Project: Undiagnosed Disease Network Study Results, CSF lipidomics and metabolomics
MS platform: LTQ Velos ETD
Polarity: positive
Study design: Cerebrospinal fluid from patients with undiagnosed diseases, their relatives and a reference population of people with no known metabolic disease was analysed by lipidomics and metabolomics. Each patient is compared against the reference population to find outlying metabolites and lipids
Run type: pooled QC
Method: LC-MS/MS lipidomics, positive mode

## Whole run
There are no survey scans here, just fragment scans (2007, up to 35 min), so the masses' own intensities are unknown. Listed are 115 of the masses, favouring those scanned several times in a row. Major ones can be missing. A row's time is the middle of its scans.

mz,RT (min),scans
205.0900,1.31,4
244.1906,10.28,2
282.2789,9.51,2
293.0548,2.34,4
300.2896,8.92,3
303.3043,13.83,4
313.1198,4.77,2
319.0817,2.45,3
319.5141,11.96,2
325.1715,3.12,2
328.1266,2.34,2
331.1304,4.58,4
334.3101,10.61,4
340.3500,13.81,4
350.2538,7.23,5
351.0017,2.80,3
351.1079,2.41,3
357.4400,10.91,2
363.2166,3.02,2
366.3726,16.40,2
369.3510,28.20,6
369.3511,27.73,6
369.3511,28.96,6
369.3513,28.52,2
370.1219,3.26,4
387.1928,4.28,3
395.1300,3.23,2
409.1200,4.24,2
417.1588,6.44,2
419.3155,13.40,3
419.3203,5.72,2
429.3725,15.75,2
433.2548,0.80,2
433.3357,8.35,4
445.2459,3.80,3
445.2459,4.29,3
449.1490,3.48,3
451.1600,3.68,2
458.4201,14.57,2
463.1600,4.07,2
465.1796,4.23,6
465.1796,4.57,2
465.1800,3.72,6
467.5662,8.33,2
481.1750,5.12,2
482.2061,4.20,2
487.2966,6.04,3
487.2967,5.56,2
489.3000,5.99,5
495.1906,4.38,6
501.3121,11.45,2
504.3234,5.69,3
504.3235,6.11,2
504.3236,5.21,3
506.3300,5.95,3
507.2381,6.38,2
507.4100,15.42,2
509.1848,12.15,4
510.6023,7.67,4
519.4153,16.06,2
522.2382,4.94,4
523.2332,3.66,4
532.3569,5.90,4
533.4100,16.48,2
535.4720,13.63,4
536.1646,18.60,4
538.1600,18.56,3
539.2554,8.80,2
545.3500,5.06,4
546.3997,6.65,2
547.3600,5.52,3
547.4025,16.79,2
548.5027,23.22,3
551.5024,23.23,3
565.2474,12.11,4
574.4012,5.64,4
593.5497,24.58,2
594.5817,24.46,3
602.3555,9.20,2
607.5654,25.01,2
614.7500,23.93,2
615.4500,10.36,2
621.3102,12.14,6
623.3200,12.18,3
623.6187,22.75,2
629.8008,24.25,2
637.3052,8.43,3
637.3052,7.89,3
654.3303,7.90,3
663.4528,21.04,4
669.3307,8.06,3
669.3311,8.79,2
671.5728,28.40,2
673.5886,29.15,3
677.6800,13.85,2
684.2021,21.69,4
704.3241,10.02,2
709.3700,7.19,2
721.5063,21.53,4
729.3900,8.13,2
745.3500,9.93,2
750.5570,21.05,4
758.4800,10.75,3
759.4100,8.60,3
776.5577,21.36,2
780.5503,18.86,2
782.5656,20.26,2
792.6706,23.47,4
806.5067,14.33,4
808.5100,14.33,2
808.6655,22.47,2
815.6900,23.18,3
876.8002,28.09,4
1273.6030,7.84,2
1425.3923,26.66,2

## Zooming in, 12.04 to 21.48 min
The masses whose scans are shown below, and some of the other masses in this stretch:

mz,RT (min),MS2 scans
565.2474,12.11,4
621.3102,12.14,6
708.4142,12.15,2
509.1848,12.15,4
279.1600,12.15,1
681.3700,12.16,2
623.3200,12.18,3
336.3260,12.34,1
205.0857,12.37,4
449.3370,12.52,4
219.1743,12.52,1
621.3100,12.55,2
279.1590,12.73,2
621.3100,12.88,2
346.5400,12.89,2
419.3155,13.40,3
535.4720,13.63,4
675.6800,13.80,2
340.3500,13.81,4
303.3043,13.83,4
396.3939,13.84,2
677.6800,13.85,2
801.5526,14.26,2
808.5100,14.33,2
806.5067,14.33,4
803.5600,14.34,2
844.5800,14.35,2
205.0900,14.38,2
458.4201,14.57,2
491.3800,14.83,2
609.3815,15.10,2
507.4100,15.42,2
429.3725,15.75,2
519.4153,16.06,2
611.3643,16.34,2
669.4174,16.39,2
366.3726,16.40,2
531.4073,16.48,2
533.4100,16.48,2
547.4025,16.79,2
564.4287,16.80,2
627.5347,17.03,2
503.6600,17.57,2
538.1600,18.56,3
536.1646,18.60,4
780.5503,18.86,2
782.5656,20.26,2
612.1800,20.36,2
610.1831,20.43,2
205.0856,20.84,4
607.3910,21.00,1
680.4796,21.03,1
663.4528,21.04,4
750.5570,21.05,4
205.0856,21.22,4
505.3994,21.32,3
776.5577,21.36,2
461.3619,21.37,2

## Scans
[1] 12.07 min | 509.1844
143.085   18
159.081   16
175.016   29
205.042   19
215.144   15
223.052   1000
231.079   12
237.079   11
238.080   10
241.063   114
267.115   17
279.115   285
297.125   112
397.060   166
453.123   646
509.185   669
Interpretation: Likely metal adduct ion. Estimated probability 0.66.

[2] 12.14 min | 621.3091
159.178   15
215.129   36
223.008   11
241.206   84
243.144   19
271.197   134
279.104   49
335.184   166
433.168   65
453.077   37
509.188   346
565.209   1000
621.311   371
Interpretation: Composition C33H51O7P2+; not identified further. This scan alone may not settle the call.

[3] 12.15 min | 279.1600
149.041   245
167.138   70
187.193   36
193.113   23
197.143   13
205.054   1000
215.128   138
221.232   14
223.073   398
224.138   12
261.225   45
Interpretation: Tentative composition C16H23O4+. This scan alone may not settle the call. Much of the strong signal is not assigned to this ion.

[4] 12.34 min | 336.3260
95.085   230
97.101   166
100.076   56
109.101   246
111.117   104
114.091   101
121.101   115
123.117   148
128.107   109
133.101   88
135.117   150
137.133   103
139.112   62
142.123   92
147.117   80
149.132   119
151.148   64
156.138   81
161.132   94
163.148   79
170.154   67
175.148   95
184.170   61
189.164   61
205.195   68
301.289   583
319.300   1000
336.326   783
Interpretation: Tentatively the lipid FA 22:2 amide (C22H41NO, [M+H]+). Estimated probability 0.63.
Fragment ions:
- 95.085 C7H11+
- 97.101 C7H13+
- 100.076 C5H10NO+
- 109.101 C8H13+
- 111.117 C8H15+
- 114.091 C6H12NO+
- 121.101 C9H13+
- 123.117 C9H15+
- 128.107 C7H14NO+
- 133.101 C10H13+
- 135.117 C10H15+
- 137.133 C10H17+ loss of C12H25NO
- 139.112 C9H15O+ loss of C13H27N
- 142.123 C8H16NO+ loss of C14H26
- 147.117 C11H15+
- 149.132 C11H17+ loss of C11H25NO
- 151.148 C11H19+ loss of C11H23NO
- 156.138 C9H18NO+ loss of C13H24
- 161.132 C12H17+
- 163.148 C12H19+ loss of C10H23NO
- 170.154 C10H20NO+ loss of C12H22
- 175.148 C13H19+
- 184.170 C11H22NO+ loss of C11H20
- 205.195 C15H25+ loss of C7H17NO
- 301.289 C22H37+ loss of H2O + NH3
- 319.300 C22H39O+ loss of NH3
- 336.326 C22H42NO+ (precursor)

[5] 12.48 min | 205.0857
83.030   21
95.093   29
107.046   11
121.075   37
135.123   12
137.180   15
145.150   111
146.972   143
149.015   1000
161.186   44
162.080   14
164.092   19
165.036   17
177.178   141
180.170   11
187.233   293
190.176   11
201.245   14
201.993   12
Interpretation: Tentative composition C12H13O3+. This scan alone may not settle the call. Much of the strong signal is not assigned to this ion.

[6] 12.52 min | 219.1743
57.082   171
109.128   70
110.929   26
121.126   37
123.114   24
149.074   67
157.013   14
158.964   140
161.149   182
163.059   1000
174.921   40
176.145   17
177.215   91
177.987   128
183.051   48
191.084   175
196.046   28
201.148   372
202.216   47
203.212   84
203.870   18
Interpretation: Tentative composition C15H23O+. This scan alone may not settle the call. Much of the strong signal is not assigned to this ion.

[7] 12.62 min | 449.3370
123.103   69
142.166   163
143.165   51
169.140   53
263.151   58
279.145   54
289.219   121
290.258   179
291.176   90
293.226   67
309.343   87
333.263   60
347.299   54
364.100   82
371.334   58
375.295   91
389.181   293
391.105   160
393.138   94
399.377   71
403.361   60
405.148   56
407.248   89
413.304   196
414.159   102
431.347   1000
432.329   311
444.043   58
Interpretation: Tentative composition C26H45N2O4+. This scan alone may not settle the call. Much of the strong signal is not assigned to this ion.

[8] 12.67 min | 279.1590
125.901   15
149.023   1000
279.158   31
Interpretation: Likely formula C16H22O4 ([M+H]+, ion C16H23O4+). Estimated probability 0.89. Class: Benzene and substituted derivatives. This scan alone may not settle the call.
Structure candidates for C16H22O4 [M+H]+, most likely first:
- 0.14 Octyl hydrogen phthalate, CCCCCCCCOC(=O)c1ccccc1C(=O)O
- 0.06 Dibutyl phthalate, CCCCOC(=O)c1ccccc1C(=O)OCCCC
- 0.05 Diisobutyl phthalate, CC(C)COC(=O)c1ccccc1C(=O)OCC(C)C
- 0.75 something else
Fragment ions:
- 149.023 C8H5O3+ loss of C8H18O
- 279.158 C16H23O4+ (precursor)

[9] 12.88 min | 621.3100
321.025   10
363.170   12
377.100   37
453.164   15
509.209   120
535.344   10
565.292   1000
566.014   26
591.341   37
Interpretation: Composition C33H51O7P2+; not identified further. This scan alone may not settle the call. Much of the strong signal is not assigned to this ion.

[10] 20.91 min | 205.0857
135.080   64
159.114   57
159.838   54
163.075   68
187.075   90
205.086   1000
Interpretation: Likely formula C12H12O3 ([M+H]+, ion C12H13O3+). Estimated probability 0.86.
Structure candidates for C12H12O3 [M+H]+, most likely first:
- 0.14 1-(6-methoxy-2H-chromen-3-yl)ethanone, COc1ccc2c(c1)C=C(C(C)=O)CO2
- 0.04 1-(7-methoxy-2H-chromen-3-yl)ethanone, COc1ccc2c(c1)OCC(C(C)=O)=C2
- 0.82 something else
Fragment ions:
- 135.080 C9H11O+ loss of C3H2O2
- 163.075 C10H11O2+ loss of C2H2O
- 187.075 C12H11O2+ loss of H2O
- 205.086 C12H13O3+ (precursor)

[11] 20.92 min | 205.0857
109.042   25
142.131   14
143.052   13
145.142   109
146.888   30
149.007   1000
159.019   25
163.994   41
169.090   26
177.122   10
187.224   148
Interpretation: Tentative composition C12H13O3+. Much of the strong signal is not assigned to this ion.

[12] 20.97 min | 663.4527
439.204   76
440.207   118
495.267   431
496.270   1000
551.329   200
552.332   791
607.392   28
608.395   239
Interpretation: [M+H]+ of C42H63O4P, probably Tris(2,4-di-tert-butylphenyl)phosphate, CC(C)(C)c1ccc(OP(=O)(Oc2ccc(C(C)(C)C)cc2C(C)(C)C)Oc2ccc(C(C)(C)C)cc2C(C)(C)C)c(C(C)(C)C)c1.

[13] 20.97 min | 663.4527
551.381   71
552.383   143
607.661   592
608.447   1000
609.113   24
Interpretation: Composition C42H64O4P+; not identified further. This scan alone may not settle the call. Much of the strong signal is not assigned to this ion.

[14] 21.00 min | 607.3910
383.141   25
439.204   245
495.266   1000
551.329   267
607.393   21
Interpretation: Likely formula C38H55O4P ([M+H]+, ion C38H56O4P+). Estimated probability 0.88. Class: Organic phosphoric acids and derivatives.
Structure candidates for C38H55O4P [M+H]+, most likely first:
- 0.16 CC(C)(C)c1ccc(OP(=O)(Oc2ccc(C(C)(C)C)cc2C(C)(C)C)Oc2ccc(C(C)(C)C)cc2C(C)(C)C)cc1 (in silico)
- 0.04 (2-tert-butylphenyl) bis(2,4-ditert-butylphenyl) phosphate, CC(C)(C)c1ccc(OP(=O)(Oc2ccccc2C(C)(C)C)Oc2ccc(C(C)(C)C)cc2C(C)(C)C)c(C(C)(C)C)c1
- 0.80 something else
Fragment ions:
- 439.204 C26H32O4P+ loss of C12H24
- 495.266 C30H40O4P+ loss of C8H16
- 551.329 C34H48O4P+ loss of C4H8
- 607.393 C38H56O4P+ (precursor)

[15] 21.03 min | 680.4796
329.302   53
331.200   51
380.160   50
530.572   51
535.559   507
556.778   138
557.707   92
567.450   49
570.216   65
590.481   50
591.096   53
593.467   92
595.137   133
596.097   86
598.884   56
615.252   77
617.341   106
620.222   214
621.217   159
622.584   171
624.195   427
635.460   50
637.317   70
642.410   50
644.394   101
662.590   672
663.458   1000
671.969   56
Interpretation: Comes out with scan 12, and the two masses fit one molecule, C42H63O4P, as [M+H]+ there and [M+NH4]+ here. That would make the ion C42H67NO4P+.

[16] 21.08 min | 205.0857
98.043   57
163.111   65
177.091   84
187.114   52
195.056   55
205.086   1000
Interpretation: Tentative composition C12H13O3+.

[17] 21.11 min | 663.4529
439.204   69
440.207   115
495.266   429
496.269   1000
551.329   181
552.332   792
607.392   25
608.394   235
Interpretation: [M+H]+ of C42H63O4P, probably Tris(2,4-di-tert-butylphenyl)phosphate, CC(C)(C)c1ccc(OP(=O)(Oc2ccc(C(C)(C)C)cc2C(C)(C)C)Oc2ccc(C(C)(C)C)cc2C(C)(C)C)c(C(C)(C)C)c1.

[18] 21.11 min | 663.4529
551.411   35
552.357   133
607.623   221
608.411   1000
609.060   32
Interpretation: Composition C42H64O4P+; not identified further. This scan alone may not settle the call.

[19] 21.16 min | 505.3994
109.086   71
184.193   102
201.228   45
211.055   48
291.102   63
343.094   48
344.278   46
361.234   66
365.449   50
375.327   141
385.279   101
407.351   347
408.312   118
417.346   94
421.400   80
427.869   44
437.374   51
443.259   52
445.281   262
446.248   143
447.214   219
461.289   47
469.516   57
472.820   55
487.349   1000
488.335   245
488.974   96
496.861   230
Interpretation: Tentative composition C30H53N2O4+. This scan alone may not settle the call.

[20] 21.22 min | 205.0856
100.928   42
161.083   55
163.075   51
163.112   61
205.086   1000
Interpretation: Tentative composition C12H13O3+. This scan alone may not settle the call.

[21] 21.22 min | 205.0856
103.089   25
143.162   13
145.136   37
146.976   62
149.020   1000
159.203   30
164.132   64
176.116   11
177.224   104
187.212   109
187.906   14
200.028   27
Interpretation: Tentative composition C12H13O3+. Much of the strong signal is not assigned to this ion.

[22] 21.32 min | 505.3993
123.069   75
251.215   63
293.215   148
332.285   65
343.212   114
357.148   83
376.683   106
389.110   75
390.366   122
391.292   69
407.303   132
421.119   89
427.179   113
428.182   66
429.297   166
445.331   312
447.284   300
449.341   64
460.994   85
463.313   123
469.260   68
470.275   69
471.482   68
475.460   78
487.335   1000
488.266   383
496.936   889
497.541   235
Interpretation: Tentative composition C30H53N2O4+. This scan alone may not settle the call. Much of the strong signal is not assigned to this ion.

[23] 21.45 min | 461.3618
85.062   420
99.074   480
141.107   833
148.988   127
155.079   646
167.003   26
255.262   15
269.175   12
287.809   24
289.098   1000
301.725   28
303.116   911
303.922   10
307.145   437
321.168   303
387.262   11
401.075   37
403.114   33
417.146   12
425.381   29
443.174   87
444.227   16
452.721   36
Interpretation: Composition C29H49O4+; not identified further. This scan alone may not settle the call. Much of the strong signal is not assigned to this ion.

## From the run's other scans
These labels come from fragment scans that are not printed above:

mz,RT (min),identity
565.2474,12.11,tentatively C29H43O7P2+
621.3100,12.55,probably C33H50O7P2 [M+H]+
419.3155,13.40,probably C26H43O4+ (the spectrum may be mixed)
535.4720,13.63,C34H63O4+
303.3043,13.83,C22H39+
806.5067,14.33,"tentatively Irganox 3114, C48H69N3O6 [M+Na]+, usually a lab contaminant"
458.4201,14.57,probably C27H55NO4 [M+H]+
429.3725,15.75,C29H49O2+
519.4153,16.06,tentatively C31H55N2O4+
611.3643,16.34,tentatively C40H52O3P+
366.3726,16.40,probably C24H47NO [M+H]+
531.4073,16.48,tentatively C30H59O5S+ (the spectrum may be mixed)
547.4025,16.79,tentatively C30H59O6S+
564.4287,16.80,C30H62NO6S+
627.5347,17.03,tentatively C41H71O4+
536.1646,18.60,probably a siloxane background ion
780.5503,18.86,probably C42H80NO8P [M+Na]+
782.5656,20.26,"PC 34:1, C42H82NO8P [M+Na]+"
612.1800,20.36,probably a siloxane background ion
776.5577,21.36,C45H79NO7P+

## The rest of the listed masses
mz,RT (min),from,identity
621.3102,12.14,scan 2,probably C33H51O7P2+
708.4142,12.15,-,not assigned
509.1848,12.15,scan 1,probably a metal adduct ion
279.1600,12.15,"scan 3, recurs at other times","tentatively C16H23O4+ (the spectrum may be mixed) (perhaps background, or a peak's tail)"
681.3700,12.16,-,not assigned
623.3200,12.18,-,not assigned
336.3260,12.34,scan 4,"tentatively FA 22:2 amide, C22H41NO [M+H]+, usually a lab contaminant"
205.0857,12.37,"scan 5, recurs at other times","tentatively C12H13O3+ (the spectrum may be mixed) (perhaps background, or a peak's tail)"
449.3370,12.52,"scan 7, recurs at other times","tentatively C26H45N2O4+ (the spectrum may be mixed) (perhaps background, or a peak's tail)"
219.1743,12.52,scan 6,tentatively C15H23O+ (the spectrum may be mixed)
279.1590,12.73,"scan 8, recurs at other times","probably C16H22O4 [M+H]+ (perhaps background, or a peak's tail)"
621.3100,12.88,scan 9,probably C33H51O7P2+ (the spectrum may be mixed)
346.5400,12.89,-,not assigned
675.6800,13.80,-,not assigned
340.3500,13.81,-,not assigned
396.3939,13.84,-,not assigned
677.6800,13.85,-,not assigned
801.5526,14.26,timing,"probably [M+NH4]+ of the molecule that gives 806.5067 (tentatively Irganox 3114), usually a lab contaminant"
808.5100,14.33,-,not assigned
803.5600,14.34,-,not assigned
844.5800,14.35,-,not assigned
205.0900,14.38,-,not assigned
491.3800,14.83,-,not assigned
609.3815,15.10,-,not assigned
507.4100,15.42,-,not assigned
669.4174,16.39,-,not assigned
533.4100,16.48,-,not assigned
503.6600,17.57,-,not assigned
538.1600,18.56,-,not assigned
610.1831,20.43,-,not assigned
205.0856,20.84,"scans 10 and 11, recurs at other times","probably C12H12O3 [M+H]+ (perhaps background, or a peak's tail)"
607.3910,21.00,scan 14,probably C38H55O4P [M+H]+
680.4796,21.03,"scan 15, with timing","probably [M+NH4]+ of the molecule that gives 663.4528 (likely Tris(2,4-di-tert-butylphenyl)phosphate), usually a lab contaminant"
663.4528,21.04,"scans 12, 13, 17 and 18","likely Tris(2,4-di-tert-butylphenyl)phosphate, C42H63O4P [M+H]+, usually a lab contaminant"
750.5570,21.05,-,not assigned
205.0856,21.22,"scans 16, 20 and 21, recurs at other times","tentatively C12H13O3+ (perhaps background, or a peak's tail)"
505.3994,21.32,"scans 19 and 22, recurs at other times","tentatively C30H53N2O4+ (perhaps background, or a peak's tail)"
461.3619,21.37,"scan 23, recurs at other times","probably C29H49O4+ (the spectrum may be mixed) (perhaps background, or a peak's tail)"

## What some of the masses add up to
- At 14.33 min, 2 masses probably come from one molecule, tentatively Irganox 3114 (C48H69N3O6), usually a lab contaminant: 806.5067 [M+Na]+ and 801.5526 [M+NH4]+.
- At 21.04 min, 2 masses probably come from one molecule, likely Tris(2,4-di-tert-butylphenyl)phosphate (C42H63O4P), usually a lab contaminant: 663.4528 [M+H]+ and 680.4796 [M+NH4]+.